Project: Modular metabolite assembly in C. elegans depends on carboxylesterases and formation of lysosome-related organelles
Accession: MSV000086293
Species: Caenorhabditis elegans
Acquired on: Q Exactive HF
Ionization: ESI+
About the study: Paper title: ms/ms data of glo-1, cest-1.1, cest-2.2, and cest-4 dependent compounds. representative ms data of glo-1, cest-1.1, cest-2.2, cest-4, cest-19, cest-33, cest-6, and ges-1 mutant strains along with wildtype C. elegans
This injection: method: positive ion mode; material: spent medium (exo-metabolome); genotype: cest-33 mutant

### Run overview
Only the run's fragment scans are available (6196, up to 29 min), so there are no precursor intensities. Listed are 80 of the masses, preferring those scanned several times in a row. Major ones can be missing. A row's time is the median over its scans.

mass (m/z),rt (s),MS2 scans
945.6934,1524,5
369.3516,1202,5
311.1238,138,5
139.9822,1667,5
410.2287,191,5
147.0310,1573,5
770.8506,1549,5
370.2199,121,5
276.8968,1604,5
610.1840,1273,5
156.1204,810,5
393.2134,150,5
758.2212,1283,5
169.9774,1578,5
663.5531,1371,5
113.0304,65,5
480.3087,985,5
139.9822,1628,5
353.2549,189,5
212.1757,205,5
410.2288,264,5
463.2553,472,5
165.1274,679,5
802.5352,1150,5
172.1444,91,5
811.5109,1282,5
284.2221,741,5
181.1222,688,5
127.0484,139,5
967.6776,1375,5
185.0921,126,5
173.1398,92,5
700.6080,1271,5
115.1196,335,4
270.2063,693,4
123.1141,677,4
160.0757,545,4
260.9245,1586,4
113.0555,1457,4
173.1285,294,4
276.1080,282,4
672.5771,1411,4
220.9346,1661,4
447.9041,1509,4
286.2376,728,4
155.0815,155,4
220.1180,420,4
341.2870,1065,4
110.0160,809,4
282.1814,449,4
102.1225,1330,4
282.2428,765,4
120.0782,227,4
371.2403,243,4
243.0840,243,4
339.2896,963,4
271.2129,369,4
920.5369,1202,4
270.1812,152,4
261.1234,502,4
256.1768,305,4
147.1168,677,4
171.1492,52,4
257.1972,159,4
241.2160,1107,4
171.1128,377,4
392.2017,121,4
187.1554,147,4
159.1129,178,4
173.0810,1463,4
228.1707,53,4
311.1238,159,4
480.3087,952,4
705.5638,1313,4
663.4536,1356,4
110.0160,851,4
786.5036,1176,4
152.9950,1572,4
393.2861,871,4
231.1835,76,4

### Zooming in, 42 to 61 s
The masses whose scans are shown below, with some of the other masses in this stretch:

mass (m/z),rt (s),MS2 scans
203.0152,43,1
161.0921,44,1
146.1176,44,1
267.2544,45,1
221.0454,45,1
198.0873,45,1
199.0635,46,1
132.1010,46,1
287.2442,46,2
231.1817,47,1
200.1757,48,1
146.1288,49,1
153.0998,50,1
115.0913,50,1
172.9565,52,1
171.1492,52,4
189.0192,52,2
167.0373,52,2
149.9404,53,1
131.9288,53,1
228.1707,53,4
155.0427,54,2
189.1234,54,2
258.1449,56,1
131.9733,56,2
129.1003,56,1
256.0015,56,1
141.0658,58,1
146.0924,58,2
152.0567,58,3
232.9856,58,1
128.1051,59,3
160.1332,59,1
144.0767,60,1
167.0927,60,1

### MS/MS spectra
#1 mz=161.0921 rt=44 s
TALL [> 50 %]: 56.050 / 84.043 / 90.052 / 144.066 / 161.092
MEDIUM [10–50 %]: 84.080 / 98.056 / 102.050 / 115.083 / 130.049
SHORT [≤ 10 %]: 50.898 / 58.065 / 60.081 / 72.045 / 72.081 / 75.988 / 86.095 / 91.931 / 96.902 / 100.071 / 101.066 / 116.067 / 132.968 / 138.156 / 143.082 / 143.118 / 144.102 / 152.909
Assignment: Ion formula probably C6H13N2O3+. The call may need more than this one scan.
Candidates for C6H12N2O3 [M+H]+, with the chance of each:
- 4-Acetamido-2-aminobutanoic acid, CC(=O)NCCC(N)C(=O)O: 0.45
- 2-acetamido-4-aminobutanoic acid, CC(=O)NC(CCN)C(=O)O: 0.06
- other: 0.49
Peak formulas, by exact mass:
- 161.092: C6H13N2O3+ precursor
- 144.066: C6H10NO3+
- 143.082: C6H11N2O2+
- 130.049: C5H8NO3+
- 84.080: C5H10N+
- 84.043: C4H6NO+
- 72.081: C4H10N+
- 72.045: C3H6NO+
- 56.050: C3H6N+

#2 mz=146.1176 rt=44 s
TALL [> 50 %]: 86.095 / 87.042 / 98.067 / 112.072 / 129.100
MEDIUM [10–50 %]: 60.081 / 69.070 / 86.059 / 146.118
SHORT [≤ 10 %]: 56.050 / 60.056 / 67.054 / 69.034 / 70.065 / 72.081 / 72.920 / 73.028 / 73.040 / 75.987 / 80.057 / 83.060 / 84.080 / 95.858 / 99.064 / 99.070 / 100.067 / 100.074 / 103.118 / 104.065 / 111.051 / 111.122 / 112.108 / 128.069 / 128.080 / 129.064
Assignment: The ion is C7H16NO2+. Much of the strong signal is not assigned to this ion.

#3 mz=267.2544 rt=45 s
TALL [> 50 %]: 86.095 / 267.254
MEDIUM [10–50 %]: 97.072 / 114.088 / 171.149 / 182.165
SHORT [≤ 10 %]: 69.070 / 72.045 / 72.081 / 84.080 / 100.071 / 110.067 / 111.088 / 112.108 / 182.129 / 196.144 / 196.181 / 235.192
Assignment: Low-mass fragments fit 72.081 C4H10N+.

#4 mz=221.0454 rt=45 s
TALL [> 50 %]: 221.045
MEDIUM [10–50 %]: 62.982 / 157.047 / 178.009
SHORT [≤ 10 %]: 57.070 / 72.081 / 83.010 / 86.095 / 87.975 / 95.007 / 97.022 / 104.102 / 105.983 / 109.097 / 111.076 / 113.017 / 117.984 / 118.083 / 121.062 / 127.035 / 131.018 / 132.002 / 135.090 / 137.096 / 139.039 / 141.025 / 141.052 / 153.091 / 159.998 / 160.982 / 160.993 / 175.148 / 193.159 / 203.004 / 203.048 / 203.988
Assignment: Low-mass fragments fit 139.039 C7H7O3+, 72.081 C4H10N+.

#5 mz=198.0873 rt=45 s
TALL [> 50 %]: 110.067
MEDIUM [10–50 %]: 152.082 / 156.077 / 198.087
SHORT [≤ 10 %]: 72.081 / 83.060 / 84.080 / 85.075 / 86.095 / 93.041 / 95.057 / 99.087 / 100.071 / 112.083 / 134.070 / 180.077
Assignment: [M+H]+ of C8H11N3O3, probably N-Acetylhistidine, CC(=O)NC(Cc1cnc[nH]1)C(=O)O.

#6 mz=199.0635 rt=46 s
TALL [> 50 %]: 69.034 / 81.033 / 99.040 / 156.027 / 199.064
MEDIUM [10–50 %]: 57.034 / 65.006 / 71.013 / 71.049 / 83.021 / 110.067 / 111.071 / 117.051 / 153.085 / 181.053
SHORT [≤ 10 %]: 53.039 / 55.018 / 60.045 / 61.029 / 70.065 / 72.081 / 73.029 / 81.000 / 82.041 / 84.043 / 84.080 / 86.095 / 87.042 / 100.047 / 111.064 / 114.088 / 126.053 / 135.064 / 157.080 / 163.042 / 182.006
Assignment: Neutral losses: H2O to 181.053, 2 H2O to 163.042. Low-mass fragments fit 81.033 C5H5O+, 72.081 C4H10N+, 71.049 C4H7O+, 70.065 C4H8N+, 69.034 C4H5O+.

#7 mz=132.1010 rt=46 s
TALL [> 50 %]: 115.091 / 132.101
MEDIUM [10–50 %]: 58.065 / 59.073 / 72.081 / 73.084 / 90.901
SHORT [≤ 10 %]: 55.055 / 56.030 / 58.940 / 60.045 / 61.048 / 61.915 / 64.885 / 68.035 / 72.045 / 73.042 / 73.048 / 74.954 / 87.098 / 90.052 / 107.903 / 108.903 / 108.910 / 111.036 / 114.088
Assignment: Low-mass fragments fit 72.081 C4H10N+, 72.045 C3H6NO+.

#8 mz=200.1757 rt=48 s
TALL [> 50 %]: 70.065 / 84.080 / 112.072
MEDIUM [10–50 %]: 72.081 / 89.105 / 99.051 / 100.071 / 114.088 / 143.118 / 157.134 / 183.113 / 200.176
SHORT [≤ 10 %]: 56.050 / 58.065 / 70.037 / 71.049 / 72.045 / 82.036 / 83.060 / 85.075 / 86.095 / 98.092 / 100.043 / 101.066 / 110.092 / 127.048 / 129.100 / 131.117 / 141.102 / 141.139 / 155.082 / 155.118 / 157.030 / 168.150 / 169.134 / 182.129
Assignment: Ion formula probably C10H22N3O+. The call may need more than this one scan.
Peak formulas, by exact mass:
- 200.176: C10H22N3O+ precursor
- 157.134: C8H17N2O+
- 155.118: C8H15N2O+
- 143.118: C7H15N2O+
- 141.139: C8H17N2+
- 86.095: C5H12N+
- 84.080: C5H10N+
- 72.081: C4H10N+
- 70.065: C4H8N+

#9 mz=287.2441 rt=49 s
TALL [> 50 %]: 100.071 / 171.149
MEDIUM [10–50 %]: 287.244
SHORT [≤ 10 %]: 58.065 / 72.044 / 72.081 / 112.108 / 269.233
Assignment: The ion is C14H31N4O2+. Much of the strong signal is not assigned to this ion.

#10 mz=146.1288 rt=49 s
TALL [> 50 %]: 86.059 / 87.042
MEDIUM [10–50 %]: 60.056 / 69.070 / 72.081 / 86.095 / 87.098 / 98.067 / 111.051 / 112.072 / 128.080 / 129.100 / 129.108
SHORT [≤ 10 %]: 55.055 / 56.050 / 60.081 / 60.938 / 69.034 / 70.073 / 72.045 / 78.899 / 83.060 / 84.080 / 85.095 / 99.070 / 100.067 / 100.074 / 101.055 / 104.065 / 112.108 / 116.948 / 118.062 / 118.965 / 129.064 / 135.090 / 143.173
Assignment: C6H16N3O+; most likely C6H15N3O as [M+H]+. No structure assigned.

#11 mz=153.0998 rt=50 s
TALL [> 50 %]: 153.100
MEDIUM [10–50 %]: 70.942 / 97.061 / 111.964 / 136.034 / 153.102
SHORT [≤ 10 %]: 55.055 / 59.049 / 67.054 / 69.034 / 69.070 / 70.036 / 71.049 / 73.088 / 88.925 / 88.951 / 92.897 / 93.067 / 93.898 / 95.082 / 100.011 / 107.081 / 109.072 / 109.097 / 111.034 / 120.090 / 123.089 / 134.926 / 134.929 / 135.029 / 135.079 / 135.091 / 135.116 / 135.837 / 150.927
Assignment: Ion formula probably C6H14N2NaO+. Another ion of the same compound would help confirm this.

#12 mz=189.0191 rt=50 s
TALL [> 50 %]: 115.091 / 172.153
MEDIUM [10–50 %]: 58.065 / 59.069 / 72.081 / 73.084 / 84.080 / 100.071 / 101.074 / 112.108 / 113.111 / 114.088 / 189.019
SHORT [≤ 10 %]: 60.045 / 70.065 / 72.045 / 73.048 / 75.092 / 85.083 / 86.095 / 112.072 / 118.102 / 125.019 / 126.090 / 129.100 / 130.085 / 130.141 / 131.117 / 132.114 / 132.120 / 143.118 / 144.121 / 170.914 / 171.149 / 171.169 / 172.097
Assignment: Low-mass fragments fit 72.045 C3H6NO+.

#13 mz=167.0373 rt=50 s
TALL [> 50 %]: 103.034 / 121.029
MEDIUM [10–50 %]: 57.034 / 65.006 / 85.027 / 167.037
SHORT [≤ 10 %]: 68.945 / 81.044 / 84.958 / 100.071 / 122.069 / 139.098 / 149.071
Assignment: Ion formula probably C5H11O4S+. The call may need more than this one scan.

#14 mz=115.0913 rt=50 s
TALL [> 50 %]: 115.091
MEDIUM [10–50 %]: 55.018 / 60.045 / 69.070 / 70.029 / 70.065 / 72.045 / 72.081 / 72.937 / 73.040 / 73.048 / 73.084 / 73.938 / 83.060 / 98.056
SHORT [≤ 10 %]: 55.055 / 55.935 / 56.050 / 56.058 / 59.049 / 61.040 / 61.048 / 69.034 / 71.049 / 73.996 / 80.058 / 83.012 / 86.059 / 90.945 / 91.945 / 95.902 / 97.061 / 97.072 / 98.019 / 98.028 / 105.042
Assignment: Unknown.

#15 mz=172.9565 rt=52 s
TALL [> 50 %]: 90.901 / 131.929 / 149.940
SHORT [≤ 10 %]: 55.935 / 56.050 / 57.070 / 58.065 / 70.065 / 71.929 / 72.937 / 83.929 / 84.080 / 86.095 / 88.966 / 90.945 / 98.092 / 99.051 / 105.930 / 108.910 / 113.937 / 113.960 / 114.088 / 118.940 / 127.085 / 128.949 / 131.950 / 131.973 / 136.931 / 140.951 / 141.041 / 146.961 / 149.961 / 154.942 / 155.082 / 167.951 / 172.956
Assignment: Reads as inorganic or metal-containing ion.

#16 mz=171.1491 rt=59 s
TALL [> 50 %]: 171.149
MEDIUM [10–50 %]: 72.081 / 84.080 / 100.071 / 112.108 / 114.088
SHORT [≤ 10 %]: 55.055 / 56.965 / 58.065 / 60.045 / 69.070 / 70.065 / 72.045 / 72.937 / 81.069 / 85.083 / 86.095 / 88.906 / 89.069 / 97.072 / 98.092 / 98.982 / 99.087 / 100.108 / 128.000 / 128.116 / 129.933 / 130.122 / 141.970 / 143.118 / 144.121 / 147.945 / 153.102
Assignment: Ion formula probably C9H19N2O+. Possibly formed in the source.

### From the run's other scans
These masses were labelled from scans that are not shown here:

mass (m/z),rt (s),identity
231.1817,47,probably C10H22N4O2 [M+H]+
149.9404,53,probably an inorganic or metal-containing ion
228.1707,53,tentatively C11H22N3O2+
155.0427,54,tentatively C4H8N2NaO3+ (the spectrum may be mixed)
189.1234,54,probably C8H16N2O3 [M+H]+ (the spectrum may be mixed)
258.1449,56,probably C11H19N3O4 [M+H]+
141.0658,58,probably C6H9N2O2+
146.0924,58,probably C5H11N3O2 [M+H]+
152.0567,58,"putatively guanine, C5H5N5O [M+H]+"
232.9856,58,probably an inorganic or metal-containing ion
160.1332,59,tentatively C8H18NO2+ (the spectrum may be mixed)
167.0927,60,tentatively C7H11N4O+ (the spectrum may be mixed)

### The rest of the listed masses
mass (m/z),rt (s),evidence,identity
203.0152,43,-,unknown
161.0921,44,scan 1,tentatively C6H13N2O3+
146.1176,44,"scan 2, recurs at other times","probably C7H16NO2+ (the spectrum may be mixed) (perhaps background, or a peak's tail)"
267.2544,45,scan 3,unknown
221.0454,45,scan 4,unknown
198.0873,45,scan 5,"likely N-Acetylhistidine, C8H11N3O3 [M+H]+"
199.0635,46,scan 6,unknown
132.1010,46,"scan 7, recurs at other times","unknown (perhaps background, or a peak's tail)"
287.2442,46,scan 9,probably C14H31N4O2+ (the spectrum may be mixed)
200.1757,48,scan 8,tentatively C10H22N3O+
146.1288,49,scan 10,probably C6H15N3O [M+H]+
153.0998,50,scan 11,tentatively C6H14N2NaO+
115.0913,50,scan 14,unknown
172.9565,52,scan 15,probably an inorganic or metal-containing ion
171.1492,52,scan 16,tentatively C9H19N2O+
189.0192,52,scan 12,unknown
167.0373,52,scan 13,tentatively C5H11O4S+
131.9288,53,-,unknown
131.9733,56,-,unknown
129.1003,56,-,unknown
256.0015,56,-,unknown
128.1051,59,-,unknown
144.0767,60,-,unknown